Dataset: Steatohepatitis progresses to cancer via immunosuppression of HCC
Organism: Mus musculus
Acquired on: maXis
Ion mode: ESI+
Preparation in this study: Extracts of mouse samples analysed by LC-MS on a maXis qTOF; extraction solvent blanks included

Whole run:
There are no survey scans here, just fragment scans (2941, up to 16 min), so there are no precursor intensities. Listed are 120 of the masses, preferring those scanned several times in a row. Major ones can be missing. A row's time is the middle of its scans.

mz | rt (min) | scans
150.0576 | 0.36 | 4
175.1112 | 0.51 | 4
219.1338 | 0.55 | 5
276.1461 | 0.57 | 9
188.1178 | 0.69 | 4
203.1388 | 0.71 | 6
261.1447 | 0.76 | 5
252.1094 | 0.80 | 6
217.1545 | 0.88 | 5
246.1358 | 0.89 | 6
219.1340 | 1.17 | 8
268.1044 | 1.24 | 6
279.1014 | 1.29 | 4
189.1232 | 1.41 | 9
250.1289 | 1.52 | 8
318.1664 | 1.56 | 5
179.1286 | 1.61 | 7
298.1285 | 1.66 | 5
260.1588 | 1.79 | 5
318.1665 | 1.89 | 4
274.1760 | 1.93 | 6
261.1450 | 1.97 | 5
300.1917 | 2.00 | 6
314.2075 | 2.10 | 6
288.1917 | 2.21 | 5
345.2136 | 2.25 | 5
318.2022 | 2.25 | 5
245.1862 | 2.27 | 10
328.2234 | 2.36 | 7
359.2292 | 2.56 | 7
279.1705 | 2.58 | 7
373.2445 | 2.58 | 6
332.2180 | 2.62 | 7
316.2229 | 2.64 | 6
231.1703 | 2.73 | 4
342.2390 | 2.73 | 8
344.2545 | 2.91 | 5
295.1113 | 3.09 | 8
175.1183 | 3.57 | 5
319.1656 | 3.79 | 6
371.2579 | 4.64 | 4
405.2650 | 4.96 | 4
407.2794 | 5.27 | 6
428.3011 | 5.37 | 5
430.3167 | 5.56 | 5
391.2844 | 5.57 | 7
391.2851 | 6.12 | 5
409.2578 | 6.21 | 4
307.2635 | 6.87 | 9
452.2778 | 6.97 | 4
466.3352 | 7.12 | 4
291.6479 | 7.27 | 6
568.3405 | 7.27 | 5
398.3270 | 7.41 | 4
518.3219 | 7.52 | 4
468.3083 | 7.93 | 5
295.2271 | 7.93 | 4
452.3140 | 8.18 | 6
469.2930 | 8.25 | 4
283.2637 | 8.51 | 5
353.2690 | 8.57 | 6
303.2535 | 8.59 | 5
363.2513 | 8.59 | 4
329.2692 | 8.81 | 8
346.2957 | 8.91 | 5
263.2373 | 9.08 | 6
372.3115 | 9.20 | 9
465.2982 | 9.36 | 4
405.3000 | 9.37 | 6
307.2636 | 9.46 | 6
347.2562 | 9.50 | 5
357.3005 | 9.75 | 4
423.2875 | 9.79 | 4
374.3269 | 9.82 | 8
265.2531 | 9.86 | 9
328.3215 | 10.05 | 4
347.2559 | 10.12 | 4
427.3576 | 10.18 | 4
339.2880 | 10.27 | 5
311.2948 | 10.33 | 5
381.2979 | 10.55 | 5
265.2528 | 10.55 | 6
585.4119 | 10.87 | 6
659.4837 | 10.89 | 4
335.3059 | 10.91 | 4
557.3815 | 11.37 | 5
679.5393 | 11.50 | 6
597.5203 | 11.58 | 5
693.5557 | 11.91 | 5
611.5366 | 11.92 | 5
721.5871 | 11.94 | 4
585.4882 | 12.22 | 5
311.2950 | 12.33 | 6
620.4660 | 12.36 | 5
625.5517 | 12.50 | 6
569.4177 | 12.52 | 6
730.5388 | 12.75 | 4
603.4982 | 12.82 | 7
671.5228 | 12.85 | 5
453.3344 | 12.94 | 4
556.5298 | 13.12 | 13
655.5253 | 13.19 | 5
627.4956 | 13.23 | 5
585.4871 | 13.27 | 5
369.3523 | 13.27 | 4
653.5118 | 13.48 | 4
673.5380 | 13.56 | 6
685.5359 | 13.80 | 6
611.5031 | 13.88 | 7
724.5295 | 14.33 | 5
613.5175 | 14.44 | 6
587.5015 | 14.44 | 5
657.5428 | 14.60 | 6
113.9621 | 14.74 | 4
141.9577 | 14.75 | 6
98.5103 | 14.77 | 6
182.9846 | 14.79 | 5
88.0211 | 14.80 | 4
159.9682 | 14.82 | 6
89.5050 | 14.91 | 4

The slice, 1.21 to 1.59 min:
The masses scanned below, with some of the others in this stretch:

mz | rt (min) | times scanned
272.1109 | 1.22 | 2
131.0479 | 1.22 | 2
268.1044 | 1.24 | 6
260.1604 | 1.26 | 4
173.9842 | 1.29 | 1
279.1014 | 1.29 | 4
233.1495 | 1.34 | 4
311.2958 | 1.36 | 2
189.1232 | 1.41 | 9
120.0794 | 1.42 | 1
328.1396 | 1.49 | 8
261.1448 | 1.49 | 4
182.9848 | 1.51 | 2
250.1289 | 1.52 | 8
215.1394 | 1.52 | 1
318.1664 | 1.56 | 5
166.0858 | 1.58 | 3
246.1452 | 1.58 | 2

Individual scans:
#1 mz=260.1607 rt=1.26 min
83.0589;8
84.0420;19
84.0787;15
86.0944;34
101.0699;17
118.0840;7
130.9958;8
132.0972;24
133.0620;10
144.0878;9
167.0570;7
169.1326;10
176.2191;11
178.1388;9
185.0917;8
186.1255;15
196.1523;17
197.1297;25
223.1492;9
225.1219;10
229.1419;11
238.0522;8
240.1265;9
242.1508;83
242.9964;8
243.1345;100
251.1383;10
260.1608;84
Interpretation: Ion formula C11H22N3O4+; adduct and structure open. This scan alone may not settle the call.

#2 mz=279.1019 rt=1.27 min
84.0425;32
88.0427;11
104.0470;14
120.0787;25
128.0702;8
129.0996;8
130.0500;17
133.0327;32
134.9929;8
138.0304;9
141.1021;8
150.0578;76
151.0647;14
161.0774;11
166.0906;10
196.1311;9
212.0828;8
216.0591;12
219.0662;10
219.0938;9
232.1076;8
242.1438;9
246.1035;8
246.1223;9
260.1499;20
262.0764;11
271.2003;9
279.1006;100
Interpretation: Ion formula C10H19N2O5S+; adduct and structure open. This scan alone may not settle the call.

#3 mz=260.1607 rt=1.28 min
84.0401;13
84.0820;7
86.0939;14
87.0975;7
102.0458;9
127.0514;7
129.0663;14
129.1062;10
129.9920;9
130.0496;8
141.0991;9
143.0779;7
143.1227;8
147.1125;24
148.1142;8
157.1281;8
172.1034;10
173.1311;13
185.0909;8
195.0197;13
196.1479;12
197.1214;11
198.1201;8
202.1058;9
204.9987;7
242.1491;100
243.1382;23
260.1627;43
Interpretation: Ion formula probably C11H22N3O4+. (p = 0.89).
Peak formulas, by exact mass: 242.1491 C11H20N3O3+; 202.1058 C9H16NO4+; 185.0909 C8H13N2O3+; 147.1125 C6H15N2O2+; 130.0496 C5H8NO3+
Candidates for C11H21N3O4 [M+H]+, with the chance of each: Hydroxyprolyl-Lysine, NCCCCC(NC(=O)C1CC(O)CN1)C(=O)O (22%); NCCCCC(C=O)NC(=O)C(N)CCC(=O)O (7%); Gln-Leu, CC(C)CC(NC(=O)C(N)CCC(N)=O)C(=O)O (7%); something else (64%)

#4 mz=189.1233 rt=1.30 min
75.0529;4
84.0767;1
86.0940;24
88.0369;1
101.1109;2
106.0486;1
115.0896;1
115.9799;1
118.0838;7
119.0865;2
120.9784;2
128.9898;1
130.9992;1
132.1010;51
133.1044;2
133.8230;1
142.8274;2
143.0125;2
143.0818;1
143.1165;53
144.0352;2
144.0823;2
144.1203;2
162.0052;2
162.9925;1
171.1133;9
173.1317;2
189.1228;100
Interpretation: [M+H]+ of C8H16N2O3; probably Gly-Leu, CC(C)CC(NC(=O)CN)C(=O)O or a near isomer. (p = 0.76). Likely class: Carboxylic acids and derivatives. This scan alone may not settle the call.
Peak formulas, by exact mass: 189.1228 precursor; 143.1165 C7H15N2O+; 132.1010 C6H14NO2+

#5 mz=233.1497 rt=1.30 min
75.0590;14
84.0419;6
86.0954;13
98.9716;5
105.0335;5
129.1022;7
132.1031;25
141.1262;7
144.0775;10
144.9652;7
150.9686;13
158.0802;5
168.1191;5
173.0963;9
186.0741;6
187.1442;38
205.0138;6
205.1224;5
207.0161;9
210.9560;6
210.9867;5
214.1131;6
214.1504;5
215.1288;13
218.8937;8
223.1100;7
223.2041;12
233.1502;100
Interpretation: Neutral losses: CH2O2 to 187.1442. Fragments with one fitting formula: 129.1022 C6H13N2O+, 86.0954 C5H12N+.

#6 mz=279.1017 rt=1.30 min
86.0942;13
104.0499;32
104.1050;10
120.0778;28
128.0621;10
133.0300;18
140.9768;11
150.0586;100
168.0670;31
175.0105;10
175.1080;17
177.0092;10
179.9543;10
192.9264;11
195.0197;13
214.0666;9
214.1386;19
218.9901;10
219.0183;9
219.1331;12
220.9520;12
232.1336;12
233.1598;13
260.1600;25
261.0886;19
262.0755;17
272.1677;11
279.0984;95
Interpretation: Ion formula C10H19N2O5S+; adduct and structure open. This scan alone may not settle the call.

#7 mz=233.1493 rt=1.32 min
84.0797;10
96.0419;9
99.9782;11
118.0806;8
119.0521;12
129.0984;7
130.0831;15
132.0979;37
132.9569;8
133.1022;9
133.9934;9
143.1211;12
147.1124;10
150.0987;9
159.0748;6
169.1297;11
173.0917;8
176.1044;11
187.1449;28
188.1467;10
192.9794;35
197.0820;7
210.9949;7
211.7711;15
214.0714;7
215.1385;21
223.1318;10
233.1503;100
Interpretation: Neutral losses: H2O to 215.1385. Fragments with one fitting formula: 173.0917 C7H13N2O3+, 147.1124 C6H15N2O2+.

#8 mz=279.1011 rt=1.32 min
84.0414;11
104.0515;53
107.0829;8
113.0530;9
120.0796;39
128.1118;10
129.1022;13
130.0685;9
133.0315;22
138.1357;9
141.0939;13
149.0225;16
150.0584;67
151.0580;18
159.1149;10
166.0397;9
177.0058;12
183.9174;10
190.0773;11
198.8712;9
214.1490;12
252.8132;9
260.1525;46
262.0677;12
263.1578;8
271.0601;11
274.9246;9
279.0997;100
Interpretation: [M+H]+ of C10H18N2O5S; a weak lead is gamma-Glutamylmethionine, CSCCC(NC(=O)CCC(N)C(=O)O)C(=O)O or something close to it.

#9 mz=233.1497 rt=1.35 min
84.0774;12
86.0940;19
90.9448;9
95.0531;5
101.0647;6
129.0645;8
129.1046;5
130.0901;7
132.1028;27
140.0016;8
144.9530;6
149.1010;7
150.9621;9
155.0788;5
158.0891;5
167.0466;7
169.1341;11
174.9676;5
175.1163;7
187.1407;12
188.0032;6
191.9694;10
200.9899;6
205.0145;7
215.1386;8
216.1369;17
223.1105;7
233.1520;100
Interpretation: Neutral losses: H2O to 215.1386.

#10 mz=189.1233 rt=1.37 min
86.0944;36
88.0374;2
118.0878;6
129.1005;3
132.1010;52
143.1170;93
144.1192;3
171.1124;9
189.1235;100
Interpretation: [M+H]+ of C8H16N2O3; probably Gly-Leu, CC(C)CC(NC(=O)CN)C(=O)O or a near isomer. (p = 0.76). Likely class: Carboxylic acids and derivatives. This scan alone may not settle the call.
Peak formulas, by exact mass: 189.1235 precursor; 171.1124 C8H15N2O2+; 143.1170 C7H15N2O+; 132.1010 C6H14NO2+

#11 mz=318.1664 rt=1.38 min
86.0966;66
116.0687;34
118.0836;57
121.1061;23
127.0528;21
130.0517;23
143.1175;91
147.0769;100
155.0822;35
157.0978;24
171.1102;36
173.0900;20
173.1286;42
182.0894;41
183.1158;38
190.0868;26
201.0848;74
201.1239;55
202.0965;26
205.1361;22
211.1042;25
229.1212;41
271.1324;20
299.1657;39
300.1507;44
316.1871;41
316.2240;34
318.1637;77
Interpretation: Ion formula C13H24N3O6+; adduct and structure open. This scan alone may not settle the call.

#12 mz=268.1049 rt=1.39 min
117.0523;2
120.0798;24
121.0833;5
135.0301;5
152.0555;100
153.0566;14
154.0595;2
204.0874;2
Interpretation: Tentatively 2'-Deoxyguanosine, N=c1nc(O)c2ncn(C3CC(O)C(CO)O3)c2[nH]1 (C10H13N5O4, [M+H]+). (p = 0.59). Likely class: Purine nucleosides.
Peak formulas, by exact mass: 152.0555 C5H6N5O+; 135.0301 C5H3N4O+; 120.0798 C8H10N+
Candidates for C10H13N5O4 [M+H]+, with the chance of each: 2'-Deoxyguanosine, N=c1nc(O)c2ncn(C3CC(O)C(CO)O3)c2[nH]1 (59%); Nc1nc(=O)c2ncn(C3OC(CO)CC3O)c2[nH]1 (4%); something else (37%)

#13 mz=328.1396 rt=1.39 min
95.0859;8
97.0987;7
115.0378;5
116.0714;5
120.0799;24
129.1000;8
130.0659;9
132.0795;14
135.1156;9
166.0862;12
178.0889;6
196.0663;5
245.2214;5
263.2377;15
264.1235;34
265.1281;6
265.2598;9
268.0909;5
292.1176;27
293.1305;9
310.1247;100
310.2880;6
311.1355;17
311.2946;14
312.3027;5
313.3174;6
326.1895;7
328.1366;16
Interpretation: Ion formula C15H22NO7+; adduct and structure open.

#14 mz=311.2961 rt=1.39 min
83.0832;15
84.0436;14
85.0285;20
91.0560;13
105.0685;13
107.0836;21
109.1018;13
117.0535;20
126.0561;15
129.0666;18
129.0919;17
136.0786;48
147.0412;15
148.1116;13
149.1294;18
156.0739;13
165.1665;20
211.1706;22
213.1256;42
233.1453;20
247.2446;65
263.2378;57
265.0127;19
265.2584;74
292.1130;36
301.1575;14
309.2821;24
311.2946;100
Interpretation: Ion formula C20H39O2+; adduct and structure open. This scan alone may not settle the call. Some main peaks are unassigned, so the spectrum may be mixed.

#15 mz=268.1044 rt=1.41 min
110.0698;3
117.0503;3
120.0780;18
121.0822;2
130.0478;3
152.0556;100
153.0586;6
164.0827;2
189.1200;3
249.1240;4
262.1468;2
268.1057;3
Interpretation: C10H14N5O4+; most likely C10H13N5O4 as [M+H]+. No structure assigned. This scan alone may not settle the call. (p = 0.82).
Peak formulas, by exact mass: 268.1057 precursor; 152.0556 C5H6N5O+
Candidates for C10H13N5O4 [M+H]+, with the chance of each: 2'-Deoxyguanosine, N=c1nc(O)c2ncn(C3CC(O)C(CO)O3)c2[nH]1 (9%); Nc1nc(=O)c2ncn(C3OC(CO)CC3O)c2[nH]1 (5%); 8-Oxo-2-deoxyadenosine, Nc1ncnc2c1[nH]c(=O)n2C1CC(O)C(CO)O1 (3%); something else (83%)

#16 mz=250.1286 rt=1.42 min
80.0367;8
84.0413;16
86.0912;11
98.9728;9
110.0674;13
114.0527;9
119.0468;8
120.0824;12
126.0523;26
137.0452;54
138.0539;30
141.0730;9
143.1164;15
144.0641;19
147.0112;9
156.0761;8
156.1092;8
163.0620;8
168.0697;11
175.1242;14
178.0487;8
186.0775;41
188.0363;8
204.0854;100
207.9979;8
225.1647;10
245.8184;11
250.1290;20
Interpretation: C10H20NO6+; most likely C10H19NO6 as [M+H]+. No structure assigned.

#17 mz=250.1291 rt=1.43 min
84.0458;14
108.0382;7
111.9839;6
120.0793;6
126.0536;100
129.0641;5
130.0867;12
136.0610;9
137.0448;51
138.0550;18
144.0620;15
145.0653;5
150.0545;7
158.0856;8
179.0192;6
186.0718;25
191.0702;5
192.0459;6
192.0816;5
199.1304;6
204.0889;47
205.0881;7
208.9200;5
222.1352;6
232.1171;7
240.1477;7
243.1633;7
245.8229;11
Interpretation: Tentatively CCOC1OC(CO)C(O)C(O)C1NC(C)=O (C10H19NO6, [M+H]+). This scan alone may not settle the call. (p = 0.55).
Peak formulas, by exact mass: 232.1171 C10H18NO5+; 150.0545 C8H8NO2+; 138.0550 C7H8NO2+; 137.0448 C4H9O5+; 126.0536 C6H8NO2+; 120.0793 C8H10N+
Candidates for C10H19NO6 [M+H]+, with the chance of each: CCOC1OC(CO)C(O)C(O)C1NC(C)=O (55%); something else (45%)

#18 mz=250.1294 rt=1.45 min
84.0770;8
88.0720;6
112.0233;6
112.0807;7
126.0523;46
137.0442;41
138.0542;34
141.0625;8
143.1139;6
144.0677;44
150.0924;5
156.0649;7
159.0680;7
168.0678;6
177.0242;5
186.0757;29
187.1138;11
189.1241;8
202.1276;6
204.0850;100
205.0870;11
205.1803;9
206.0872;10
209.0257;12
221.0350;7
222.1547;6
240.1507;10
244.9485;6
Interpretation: Tentatively CCOC1OC(CO)C(O)C(O)C1NC(C)=O (C10H19NO6, [M+H]+). (p = 0.60). Likely class: Organooxygen compounds. This scan alone may not settle the call.
Peak formulas, by exact mass: 204.0850 C8H14NO5+; 186.0757 C8H12NO4+; 156.0649 C7H10NO3+; 138.0542 C7H8NO2+; 137.0442 C4H9O5+; 112.0233 CH6NO5+
Candidates for C10H19NO6 [M+H]+, with the chance of each: CCOC1OC(CO)C(O)C(O)C1NC(C)=O (60%); COC1OC(CO)C(O)C(OC)C1NC(C)=O (3%); something else (37%)

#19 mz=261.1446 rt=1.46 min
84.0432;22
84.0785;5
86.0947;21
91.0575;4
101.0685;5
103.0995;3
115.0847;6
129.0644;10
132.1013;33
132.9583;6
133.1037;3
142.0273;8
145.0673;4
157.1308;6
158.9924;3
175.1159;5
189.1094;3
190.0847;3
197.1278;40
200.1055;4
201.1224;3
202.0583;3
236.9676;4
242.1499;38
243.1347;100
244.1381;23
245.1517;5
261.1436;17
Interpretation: Ion formula C11H21N2O5+; adduct and structure open. This scan alone may not settle the call.

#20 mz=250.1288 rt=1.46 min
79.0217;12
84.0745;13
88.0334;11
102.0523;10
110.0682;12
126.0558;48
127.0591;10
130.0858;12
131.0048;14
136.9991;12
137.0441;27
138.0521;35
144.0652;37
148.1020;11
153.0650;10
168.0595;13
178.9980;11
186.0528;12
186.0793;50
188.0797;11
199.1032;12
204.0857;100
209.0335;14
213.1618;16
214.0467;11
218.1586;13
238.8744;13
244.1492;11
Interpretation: Ion formula probably C10H20NO6+.

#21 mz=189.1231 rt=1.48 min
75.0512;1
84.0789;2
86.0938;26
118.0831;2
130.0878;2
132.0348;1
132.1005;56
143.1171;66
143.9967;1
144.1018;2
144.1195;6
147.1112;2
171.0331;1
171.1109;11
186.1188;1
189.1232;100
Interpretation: Ion formula C8H17N2O3+; adduct and structure open. (p = 0.98). Likely class: Carboxylic acids and derivatives. This scan alone may not settle the call.
Peak formulas, by exact mass: 189.1232 precursor; 143.1171 C7H15N2O+; 132.1005 C6H14NO2+

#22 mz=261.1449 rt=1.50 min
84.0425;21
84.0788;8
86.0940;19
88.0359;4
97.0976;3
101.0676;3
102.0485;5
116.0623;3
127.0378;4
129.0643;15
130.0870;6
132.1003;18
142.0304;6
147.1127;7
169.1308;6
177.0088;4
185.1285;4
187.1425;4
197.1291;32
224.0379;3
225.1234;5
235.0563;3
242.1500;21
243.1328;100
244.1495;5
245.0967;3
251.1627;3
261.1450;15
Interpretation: C11H21N2O5+; most likely C11H20N2O5 as [M+H]+. No structure assigned. This scan alone may not settle the call. (p = 0.91).
Peak formulas, by exact mass: 261.1450 precursor; 243.1328 C11H19N2O4+; 225.1234 C11H17N2O3+; 147.1127 C6H15N2O2+; 129.0643 C5H9N2O2+
Candidates for C11H20N2O5 [M+H]+, with the chance of each: gamma-Glutamylleucine, CC(C)CC(NC(=O)CCC(N)C(=O)O)C(=O)O (38%); something else (62%)

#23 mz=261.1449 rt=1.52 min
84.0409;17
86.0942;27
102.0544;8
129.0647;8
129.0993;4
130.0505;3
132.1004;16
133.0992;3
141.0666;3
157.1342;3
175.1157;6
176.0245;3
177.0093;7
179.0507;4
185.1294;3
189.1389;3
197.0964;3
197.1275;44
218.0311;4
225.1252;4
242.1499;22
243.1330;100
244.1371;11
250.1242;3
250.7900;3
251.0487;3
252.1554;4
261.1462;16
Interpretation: C11H21N2O5+; most likely C11H20N2O5 as [M+H]+. No structure assigned. This scan alone may not settle the call. (p = 0.73).
Peak formulas, by exact mass: 261.1462 precursor; 243.1330 C11H19N2O4+; 197.1275 C10H17N2O2+; 132.1004 C6H14NO2+; 129.0647 C5H9N2O2+; 102.0544 C4H8NO2+

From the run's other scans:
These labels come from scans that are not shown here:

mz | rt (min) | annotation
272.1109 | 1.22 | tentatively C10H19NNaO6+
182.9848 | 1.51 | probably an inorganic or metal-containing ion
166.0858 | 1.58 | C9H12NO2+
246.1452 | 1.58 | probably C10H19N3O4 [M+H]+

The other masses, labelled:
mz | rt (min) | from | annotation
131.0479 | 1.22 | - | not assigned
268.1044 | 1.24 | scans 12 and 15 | tentatively 2'-Deoxyguanosine, C10H13N5O4 [M+H]+
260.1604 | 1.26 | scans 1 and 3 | probably C11H22N3O4+
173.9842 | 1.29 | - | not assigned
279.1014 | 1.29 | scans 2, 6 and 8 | tentatively gamma-Glutamylmethionine or an isomer, C10H18N2O5S [M+H]+
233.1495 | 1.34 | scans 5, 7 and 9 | not assigned
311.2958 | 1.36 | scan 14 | probably C20H39O2+ (the spectrum may be mixed)
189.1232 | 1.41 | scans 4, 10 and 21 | likely Gly-Leu or an isomer, C8H16N2O3 [M+H]+
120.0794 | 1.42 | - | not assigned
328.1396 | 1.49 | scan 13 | probably C15H22NO7+
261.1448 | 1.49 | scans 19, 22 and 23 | probably C11H20N2O5 [M+H]+
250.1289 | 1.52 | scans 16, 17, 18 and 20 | tentatively CCOC1OC(CO)C(O)C(O)C1NC(C)=O, C10H19NO6 [M+H]+
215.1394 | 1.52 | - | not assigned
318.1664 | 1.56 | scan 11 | probably C13H24N3O6+